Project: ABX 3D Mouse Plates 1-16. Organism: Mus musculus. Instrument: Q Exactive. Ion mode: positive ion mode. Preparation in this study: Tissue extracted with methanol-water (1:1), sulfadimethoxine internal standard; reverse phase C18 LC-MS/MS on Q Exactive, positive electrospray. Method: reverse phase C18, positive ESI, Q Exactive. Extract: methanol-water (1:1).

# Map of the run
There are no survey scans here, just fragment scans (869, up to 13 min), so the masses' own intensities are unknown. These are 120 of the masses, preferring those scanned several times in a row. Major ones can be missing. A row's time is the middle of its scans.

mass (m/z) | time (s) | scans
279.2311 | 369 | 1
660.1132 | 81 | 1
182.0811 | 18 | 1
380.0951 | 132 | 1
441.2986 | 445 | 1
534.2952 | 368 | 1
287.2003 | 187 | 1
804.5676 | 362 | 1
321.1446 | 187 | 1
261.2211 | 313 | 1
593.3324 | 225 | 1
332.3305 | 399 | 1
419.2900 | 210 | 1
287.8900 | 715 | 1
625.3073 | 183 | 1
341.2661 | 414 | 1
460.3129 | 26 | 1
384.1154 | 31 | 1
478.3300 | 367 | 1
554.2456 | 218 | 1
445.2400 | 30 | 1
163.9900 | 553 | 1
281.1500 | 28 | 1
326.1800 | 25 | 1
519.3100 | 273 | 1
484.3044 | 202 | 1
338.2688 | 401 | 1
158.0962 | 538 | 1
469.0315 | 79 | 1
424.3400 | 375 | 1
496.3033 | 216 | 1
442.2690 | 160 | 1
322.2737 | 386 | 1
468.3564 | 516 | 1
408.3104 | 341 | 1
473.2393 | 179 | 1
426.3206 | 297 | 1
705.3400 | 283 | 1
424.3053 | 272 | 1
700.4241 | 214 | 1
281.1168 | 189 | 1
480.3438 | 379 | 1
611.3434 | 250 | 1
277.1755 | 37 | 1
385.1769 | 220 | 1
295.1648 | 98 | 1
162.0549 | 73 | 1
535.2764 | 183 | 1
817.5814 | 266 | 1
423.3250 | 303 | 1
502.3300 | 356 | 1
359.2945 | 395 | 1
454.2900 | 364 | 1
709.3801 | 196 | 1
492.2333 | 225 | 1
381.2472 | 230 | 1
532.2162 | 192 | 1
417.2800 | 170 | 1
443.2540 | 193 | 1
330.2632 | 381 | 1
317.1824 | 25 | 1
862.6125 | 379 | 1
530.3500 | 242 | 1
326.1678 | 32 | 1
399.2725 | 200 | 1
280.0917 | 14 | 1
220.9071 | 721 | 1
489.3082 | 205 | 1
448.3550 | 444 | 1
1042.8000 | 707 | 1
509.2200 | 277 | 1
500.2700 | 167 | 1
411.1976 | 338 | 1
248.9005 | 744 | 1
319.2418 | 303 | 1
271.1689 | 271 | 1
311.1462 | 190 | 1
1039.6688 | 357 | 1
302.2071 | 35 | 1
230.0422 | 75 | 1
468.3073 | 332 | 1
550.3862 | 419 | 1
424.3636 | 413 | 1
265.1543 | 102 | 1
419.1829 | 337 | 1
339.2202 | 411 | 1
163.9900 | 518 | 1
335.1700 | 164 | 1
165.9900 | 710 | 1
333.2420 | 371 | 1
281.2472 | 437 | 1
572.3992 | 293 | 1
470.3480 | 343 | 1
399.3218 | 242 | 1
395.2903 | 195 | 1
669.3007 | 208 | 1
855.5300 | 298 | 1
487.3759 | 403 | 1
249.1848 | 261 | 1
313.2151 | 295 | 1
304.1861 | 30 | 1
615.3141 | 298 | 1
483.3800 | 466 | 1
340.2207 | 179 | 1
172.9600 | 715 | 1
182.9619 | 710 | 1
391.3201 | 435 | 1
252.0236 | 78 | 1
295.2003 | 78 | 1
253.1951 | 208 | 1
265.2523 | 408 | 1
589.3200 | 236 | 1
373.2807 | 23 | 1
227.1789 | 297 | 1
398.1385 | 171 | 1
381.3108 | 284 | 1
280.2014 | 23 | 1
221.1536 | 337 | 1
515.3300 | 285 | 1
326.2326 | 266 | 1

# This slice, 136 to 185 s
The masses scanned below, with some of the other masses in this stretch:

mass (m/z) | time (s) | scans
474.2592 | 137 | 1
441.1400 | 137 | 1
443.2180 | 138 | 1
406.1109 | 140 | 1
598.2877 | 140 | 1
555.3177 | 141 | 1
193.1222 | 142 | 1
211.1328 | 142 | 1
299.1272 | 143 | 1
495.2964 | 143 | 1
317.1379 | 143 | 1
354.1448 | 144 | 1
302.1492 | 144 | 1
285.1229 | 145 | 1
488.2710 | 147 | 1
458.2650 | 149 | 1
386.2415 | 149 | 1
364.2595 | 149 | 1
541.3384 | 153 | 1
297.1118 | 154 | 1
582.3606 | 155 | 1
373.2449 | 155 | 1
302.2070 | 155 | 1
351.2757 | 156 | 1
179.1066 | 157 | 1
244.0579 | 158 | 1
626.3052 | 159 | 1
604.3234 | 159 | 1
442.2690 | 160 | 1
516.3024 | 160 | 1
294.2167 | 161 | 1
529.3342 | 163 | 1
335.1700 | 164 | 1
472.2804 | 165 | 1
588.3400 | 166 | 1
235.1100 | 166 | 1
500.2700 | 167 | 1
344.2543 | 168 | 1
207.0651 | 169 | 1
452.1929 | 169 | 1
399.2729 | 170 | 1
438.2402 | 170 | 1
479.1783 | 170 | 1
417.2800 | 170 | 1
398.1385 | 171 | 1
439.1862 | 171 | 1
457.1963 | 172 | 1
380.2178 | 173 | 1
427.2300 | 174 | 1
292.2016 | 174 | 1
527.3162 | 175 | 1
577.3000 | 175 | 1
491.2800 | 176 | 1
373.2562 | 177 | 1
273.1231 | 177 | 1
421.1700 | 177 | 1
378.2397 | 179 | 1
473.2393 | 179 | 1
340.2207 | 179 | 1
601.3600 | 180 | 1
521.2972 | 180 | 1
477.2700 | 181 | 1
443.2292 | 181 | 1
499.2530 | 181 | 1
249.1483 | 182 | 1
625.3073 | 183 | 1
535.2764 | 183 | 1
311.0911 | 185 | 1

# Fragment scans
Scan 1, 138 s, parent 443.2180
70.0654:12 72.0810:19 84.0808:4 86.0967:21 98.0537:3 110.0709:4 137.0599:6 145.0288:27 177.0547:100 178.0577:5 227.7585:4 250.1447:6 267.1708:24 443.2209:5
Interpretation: The ion is C24H31N2O6+. Confidence 0.95. Class: Cinnamic acids and derivatives.

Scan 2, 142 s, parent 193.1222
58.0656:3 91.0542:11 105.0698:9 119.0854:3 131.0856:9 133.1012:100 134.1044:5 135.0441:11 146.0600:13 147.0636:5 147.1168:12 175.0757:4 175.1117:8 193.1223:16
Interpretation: The ion is C12H17O2+. Confidence 1.00.
Structure candidates for C12H16O2 [M+H]+, most likely first:
  CC(=O)OC1CC2CC1C1CC=CC21 11%
  C=C(C)C1C=CC2(C)OC(=O)CC2C1 6%
  none of these 83%

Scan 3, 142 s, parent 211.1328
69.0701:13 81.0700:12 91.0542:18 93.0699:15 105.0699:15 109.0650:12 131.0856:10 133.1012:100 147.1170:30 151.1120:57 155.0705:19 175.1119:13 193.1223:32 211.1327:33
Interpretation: Neutral losses: H2O (water) to 193.1223, C2H4O2 (acetic acid) to 151.1120. Jasmonic acid, C12H18O3, [M+H]+, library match (level 2). SMILES C1(CC=CCC)C(=O)CCC1CC(=O)O. Belongs to Lipids and lipid-like molecules > Fatty Acyls.

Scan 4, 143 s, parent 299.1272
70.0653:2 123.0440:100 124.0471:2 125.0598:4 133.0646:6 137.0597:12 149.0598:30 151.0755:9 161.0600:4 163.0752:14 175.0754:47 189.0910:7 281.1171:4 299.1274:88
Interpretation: The ion is C18H19O4+. Confidence 1.00.

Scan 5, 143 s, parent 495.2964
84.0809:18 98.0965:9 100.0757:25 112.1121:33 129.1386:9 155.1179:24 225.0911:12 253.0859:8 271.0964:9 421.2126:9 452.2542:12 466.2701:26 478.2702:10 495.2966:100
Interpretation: Fragments: 466.2701 C27H36N3O4+, 155.1179 C8H15N2O+, 112.1121 C7H14N+, 100.0757 C5H10NO+. Likely formula C28H38N4O4 ([M+H]+, ion C28H39N4O4+). Confidence 0.98. Class: Macrolactams.
Structure candidates for C28H38N4O4 [M+H]+, most likely first:
  O=C1CC2NCCCNCCCCN(CCCN1)C(=O)CCc1ccc(O)c(c1)Oc1ccc2cc1 (in silico) 18%
  none of these 82%

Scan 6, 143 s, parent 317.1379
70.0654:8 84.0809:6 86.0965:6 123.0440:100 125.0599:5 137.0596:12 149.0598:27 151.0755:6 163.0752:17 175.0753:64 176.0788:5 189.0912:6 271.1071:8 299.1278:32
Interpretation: The ion is C18H21O5+. Confidence 1.00.

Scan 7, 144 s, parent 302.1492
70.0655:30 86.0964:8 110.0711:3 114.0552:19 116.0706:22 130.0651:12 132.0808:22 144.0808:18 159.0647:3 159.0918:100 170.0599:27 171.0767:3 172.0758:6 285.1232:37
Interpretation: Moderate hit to trp-pro, c12ccccc1[nH]cc2CC(N)C(=O)N1CCCC1C(=O)O; C16H19N3O3 as [M+H]+. The formula is firmer than the structure. Belongs to Organic acids and derivatives > Carboxylic acids and derivatives.

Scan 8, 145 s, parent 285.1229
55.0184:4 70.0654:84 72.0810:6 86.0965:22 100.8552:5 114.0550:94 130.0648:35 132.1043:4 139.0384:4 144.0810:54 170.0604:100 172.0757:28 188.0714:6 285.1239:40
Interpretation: Comes out with scan 7, and the two masses fit one molecule, C16H19N3O3, as [M+H]+ there and [M+H-NH3]+ here. So this ion is probably C16H17N2O3+.

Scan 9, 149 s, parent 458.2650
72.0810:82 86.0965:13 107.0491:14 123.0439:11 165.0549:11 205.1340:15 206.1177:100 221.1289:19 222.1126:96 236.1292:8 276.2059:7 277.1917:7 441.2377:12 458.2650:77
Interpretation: Likely formula C25H35N3O5 ([M+H]+, ion C25H36N3O5+). Confidence 0.99. Class: Phenols.
Structure candidates for C25H35N3O5 [M+H]+, most likely first:
  NCCCCN(CCCNC(=O)CCc1ccc(O)cc1)C(=O)CCc1ccc(O)c(O)c1 (in silico) 10%
  NCCCCN(CCCNC(=O)CCc1ccc(O)c(O)c1)C(=O)CCc1ccc(O)cc1 (in silico) 6%
  none of these 84%

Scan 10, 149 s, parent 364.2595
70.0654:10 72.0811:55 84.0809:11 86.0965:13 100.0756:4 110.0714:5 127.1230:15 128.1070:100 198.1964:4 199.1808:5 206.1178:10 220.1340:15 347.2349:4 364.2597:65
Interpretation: Tentative composition C20H34N3O3+. Confidence 0.81.

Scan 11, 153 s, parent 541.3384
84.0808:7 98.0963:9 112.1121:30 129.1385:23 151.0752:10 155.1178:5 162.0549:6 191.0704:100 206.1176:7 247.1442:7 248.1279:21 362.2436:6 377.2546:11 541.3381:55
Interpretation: Peaks explained: 377.2546 C20H33N4O3+, 248.1279 C14H18NO3+, 191.0704 C11H11O3+, 151.0752 C9H11O2+, 129.1385 C7H17N2+, 112.1121 C7H14N+. Likely formula C30H44N4O5 ([M+H]+, ion C30H45N4O5+). Confidence 0.90.

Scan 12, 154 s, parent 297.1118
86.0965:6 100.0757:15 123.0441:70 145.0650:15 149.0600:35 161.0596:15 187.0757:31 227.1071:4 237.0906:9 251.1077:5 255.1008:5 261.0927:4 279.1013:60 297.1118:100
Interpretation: The ion is C18H17O4+. Confidence 1.00.

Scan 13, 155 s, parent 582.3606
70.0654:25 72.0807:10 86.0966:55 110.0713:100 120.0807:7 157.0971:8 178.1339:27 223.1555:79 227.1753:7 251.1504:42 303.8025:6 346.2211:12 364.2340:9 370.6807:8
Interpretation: Fragment formulas: 223.1555 C11H19N4O+, 110.0713 C5H8N3+. Likely formula C27H47N7O7 ([M+H]+, ion C27H48N7O7+). Confidence 0.95.

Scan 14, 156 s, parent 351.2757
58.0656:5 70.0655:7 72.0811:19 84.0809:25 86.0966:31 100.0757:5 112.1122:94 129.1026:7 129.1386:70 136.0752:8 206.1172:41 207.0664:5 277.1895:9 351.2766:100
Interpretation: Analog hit: FA 8:2;O amide of spermine | [M+H-H2O]+ | delta +27.9949 | +CO. Ion formula C19H35N4O2+. Treat the relationship as a lead only.

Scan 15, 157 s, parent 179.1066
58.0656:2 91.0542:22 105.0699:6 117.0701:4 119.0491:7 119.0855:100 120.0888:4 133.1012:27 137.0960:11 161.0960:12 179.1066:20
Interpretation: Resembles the [M+H-H2O]+ spectrum of 3-hydroxy-4,6-nonadienoic acid (CCC=CC=CC(O)CC(=O)O, m/z 153.0910); the precursor differs by +C2H2. Ion formula C11H15O2+. Likely change: C2H2 more (two carbons and a double bond). Treat the relationship as a lead only.

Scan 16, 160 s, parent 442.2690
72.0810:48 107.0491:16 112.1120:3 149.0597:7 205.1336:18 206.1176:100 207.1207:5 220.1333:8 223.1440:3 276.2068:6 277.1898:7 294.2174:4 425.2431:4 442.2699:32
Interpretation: Likely formula C25H35N3O4 ([M+H]+, ion C25H36N3O4+). Confidence 0.98. Class: Phenols.
Structure candidates for C25H35N3O4 [M+H]+, most likely first:
  NCCCCN(CCCNC(=O)CCc1ccc(O)cc1)C(=O)CCc1ccc(O)cc1 (in silico) 17%
  O=C(CCc1ccc(O)cc1)NCCCCNCCCNC(=O)CCc1ccc(O)cc1 (in silico) 3%
  none of these 80%

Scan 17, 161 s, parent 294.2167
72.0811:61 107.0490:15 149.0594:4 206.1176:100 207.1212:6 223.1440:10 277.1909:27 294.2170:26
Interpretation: Assigned product ions: 277.1909 C16H25N2O2+, 223.1440 C12H19N2O2+, 206.1176 C12H16NO2+, 149.0594 C9H9O2+, 72.0811 C4H10N+. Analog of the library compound (NCCCCNCCCNC(=O)C=Cc1ccccc1); mass difference +18.0106, +H2O. That gives C16H28N3O2+. Likely change: water added: a hydrated form, or a less dehydrated ion of the same compound. The scaffold is a hypothesis.

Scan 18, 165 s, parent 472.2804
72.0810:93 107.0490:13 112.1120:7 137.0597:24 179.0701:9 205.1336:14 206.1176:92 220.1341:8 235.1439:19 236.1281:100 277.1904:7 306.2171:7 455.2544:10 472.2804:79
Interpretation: Likely formula C26H37N3O5 ([M+H]+, ion C26H38N3O5+). Confidence 0.94. Class: Phenols.
Structure candidates for C26H37N3O5 [M+H]+, most likely first:
  COc1cc(CCC(=O)NCCCN(CCCCN)C(=O)CCc2ccc(O)cc2)ccc1O (in silico) 12%
  COc1cc(CCC(=O)N(CCCCN)CCCNC(=O)CCc2ccc(O)cc2)ccc1O (in silico) 5%
  none of these 83%

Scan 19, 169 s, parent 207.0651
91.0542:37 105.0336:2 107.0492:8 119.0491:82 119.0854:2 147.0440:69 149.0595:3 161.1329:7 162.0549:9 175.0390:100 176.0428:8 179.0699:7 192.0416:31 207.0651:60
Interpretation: Putatively Sinapic acid (C11H12O5, [M+H-H2O]+): COc1cc(C=CC(=O)O)cc(OC)c1O. (Cinnamic acids and derivatives)

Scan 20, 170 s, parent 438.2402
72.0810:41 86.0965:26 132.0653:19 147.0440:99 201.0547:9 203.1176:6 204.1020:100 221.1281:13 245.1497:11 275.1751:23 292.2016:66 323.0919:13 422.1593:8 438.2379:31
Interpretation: C25H31N3O4, [M+H]+: Dicoumaroyl Spermidine or an isomer (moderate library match). O=C(C=Cc1ccc(O)cc1)NCCCCNCCCNC(=O)C=Cc1ccc(O)cc1. Belongs to Benzenoids / Benzene and substituted derivatives.

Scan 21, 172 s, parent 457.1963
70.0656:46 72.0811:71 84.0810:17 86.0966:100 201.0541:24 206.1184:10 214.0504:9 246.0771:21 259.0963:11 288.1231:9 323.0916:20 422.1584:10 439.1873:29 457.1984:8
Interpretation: Assigned product ions: 439.1873 C24H27N2O6+, 246.0771 C13H12NO4+, 201.0541 C12H9O3+, 86.0966 C5H12N+, 72.0811 C4H10N+, 70.0656 C4H8N+. Formula C24H28N2O7 ([M+H]+), rings plus double bonds: 12. No structure assigned.

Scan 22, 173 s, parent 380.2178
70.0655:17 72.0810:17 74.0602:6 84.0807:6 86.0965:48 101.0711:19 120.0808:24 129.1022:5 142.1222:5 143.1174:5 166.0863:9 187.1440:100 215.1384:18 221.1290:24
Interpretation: Likely formula C19H29N3O5 ([M+H]+, ion C19H30N3O5+). Confidence 0.97. Class: Polypeptides.
Structure candidates for C19H29N3O5 [M+H]+, most likely first:
  Thr-Ile-Phe, CCC(C)C(NC(=O)C(N)C(C)O)C(=O)NC(Cc1ccccc1)C(=O)O 44%
  Thr-Leu-Phe, CC(C)CC(NC(=O)C(N)C(C)O)C(=O)NC(Cc1ccccc1)C(=O)O 7%
  none of these 49%

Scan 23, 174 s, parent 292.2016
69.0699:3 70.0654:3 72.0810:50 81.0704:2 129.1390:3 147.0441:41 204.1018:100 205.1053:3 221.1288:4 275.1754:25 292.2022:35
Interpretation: The ion is C16H26N3O2+. Confidence 1.00.

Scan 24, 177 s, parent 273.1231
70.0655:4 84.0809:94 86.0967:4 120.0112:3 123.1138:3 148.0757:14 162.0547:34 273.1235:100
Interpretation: The ion is C15H17N2O3+. Confidence 0.97.
Structure candidates for C15H16N2O3 [M+H]+, most likely first:
  N-(2-oxochromen-6-yl)piperidine-2-carboxamide, O=C(Nc1ccc2oc(=O)ccc2c1)C1CCCCN1 10%
  none of these 90%

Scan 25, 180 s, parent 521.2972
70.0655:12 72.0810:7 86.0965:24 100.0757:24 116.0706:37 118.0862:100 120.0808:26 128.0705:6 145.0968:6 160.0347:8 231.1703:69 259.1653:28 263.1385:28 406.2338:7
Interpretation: Fragment formulas: 263.1385 C14H19N2O3+, 259.1653 C12H23N2O4+, 231.1703 C11H23N2O3+, 120.0808 C8H10N+, 118.0862 C5H12NO2+, 116.0706 C5H10NO2+. Likely formula C26H40N4O7 ([M+H]+, ion C26H41N4O7+). Confidence 0.99. Class: Carboxylic acids and derivatives.

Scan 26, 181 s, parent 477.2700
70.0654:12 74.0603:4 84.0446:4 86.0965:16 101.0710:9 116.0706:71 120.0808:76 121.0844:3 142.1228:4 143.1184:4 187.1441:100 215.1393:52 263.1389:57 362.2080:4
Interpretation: Fragment formulas: 263.1389 C14H19N2O3+, 187.1441 C9H19N2O2+, 120.0808 C8H10N+, 116.0706 C5H10NO2+. Likely formula C24H36N4O6 ([M+H]+, ion C24H37N4O6+). Confidence 1.00. Class: Polypeptides.
Structure candidates for C24H36N4O6 [M+H]+, most likely first:
  CCC(C)C(NC(=O)C(N)C(C)O)C(=O)NC(Cc1ccccc1)C(=O)N1CCCC1C(=O)O (in silico) 19%
  CC(C)CC(NC(=O)C(N)C(C)O)C(=O)NC(Cc1ccccc1)C(=O)N1CCCC1C(=O)O (in silico) 3%
  none of these 78%

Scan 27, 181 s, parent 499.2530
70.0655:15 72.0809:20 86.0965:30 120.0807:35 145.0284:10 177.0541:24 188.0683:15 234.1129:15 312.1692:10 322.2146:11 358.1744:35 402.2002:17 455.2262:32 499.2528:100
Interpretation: Comes out with scan 26, and together they fit one molecule, C24H36N4O6, as [M+H]+ there and [M+Na]+ here. The ion is then C24H36N4NaO6+.
Structure candidates for C24H36N4O6 [M+Na]+, most likely first:
  CCC(C)C(N)C(=O)NC(C(=O)NC(Cc1ccccc1)C(=O)N1CCCC1C(=O)O)C(C)O (in silico) 10%
  CCC(C)C(NC(=O)C(N)C(C)O)C(=O)NC(Cc1ccccc1)C(=O)N1CCCC1C(=O)O (in silico) 4%
  none of these 86%

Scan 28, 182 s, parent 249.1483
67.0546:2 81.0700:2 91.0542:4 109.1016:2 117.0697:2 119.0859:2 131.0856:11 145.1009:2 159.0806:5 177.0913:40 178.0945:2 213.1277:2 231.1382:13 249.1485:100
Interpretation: Fragments: 231.1382 C15H19O2+, 177.0913 C11H13O2+. The ion is C15H21O3+. Confidence 1.00.

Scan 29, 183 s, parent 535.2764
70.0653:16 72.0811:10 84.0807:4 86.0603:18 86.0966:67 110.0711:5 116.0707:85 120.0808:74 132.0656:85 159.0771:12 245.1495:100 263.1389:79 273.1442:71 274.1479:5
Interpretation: Likely formula C26H38N4O8 ([M+H]+, ion C26H39N4O8+). Confidence 0.94.

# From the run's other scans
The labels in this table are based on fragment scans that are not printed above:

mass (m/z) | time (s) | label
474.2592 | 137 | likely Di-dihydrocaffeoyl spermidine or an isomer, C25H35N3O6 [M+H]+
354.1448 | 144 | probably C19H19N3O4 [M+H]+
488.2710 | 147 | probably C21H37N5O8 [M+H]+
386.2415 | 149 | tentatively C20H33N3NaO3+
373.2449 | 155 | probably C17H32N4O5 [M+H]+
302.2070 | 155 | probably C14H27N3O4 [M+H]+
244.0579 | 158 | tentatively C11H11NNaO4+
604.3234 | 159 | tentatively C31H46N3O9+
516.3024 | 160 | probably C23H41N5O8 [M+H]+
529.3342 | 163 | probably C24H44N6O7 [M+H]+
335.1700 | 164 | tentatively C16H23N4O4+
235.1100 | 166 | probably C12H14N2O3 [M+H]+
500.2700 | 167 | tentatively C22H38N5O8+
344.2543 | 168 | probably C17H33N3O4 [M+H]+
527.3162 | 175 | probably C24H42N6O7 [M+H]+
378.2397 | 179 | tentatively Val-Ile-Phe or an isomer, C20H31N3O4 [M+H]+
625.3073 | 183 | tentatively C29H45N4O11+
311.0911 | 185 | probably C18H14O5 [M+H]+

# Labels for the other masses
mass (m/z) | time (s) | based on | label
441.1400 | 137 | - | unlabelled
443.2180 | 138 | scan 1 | C24H31N2O6+
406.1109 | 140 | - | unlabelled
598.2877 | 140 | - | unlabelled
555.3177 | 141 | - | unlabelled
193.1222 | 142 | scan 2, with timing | probably [M+H-H2O]+ of the molecule that gives 211.1328 (putatively Jasmonic acid)
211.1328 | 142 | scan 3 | putatively Jasmonic acid, C12H18O3 [M+H]+
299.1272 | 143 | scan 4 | C18H19O4+
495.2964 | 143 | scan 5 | probably C28H38N4O4 [M+H]+
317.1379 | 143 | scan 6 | C18H21O5+
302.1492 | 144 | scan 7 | tentatively trp-pro or an isomer, C16H19N3O3 [M+H]+
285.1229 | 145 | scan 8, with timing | probably [M+H-NH3]+ of the molecule that gives 302.1492 (tentatively trp-pro or an isomer)
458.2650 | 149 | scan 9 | probably C25H35N3O5 [M+H]+
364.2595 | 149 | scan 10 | tentatively C20H34N3O3+
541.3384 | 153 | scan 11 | probably C30H44N4O5 [M+H]+
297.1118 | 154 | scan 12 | C18H17O4+
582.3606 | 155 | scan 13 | probably C27H47N7O7 [M+H]+
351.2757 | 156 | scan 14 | C19H35N4O2+
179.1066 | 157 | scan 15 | C11H15O2+
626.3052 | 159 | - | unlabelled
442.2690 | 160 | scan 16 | probably C25H35N3O4 [M+H]+
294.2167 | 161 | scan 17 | C16H28N3O2+
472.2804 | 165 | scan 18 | probably C26H37N3O5 [M+H]+
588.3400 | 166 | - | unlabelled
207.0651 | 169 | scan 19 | putatively Sinapic acid, C11H12O5 [M+H-H2O]+
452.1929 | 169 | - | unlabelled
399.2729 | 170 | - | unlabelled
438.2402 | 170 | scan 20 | tentatively Dicoumaroyl Spermidine or an isomer, C25H31N3O4 [M+H]+
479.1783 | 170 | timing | probably [M+Na]+ of the molecule that gives 457.1963 (C24H28N2O7)
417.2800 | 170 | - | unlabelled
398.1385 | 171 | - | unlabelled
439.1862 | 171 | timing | probably [M+H-H2O]+ of the molecule that gives 457.1963 (C24H28N2O7)
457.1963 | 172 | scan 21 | probably C24H28N2O7 [M+H]+
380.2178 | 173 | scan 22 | probably C19H29N3O5 [M+H]+
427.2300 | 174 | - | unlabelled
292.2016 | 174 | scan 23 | C16H26N3O2+
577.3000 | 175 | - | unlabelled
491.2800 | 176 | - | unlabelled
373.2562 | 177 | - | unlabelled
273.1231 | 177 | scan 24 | C15H17N2O3+
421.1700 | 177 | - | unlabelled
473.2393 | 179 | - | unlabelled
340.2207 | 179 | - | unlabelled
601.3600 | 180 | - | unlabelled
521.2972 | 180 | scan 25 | probably C26H40N4O7 [M+H]+
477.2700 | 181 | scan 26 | probably C24H36N4O6 [M+H]+
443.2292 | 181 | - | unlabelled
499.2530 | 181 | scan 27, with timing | probably [M+Na]+ of the molecule that gives 477.2700 (C24H36N4O6)
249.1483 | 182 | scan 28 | C15H21O3+
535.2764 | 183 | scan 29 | probably C26H38N4O8 [M+H]+

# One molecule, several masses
- At 142 s, 2 masses probably come from one molecule, putatively Jasmonic acid (C12H18O3): 211.1328 [M+H]+ and 193.1222 [M+H-H2O]+.
- At 144 s, 2 masses probably come from one molecule, tentatively trp-pro or an isomer (C16H19N3O3): 302.1492 [M+H]+ and 285.1229 [M+H-NH3]+.
- At 172 s, 3 masses probably come from one molecule, C24H28N2O7: 457.1963 [M+H]+, 479.1783 [M+Na]+ and 439.1862 [M+H-H2O]+.
- At 181 s, 2 masses probably come from one molecule, C24H36N4O6: 477.2700 [M+H]+ and 499.2530 [M+Na]+.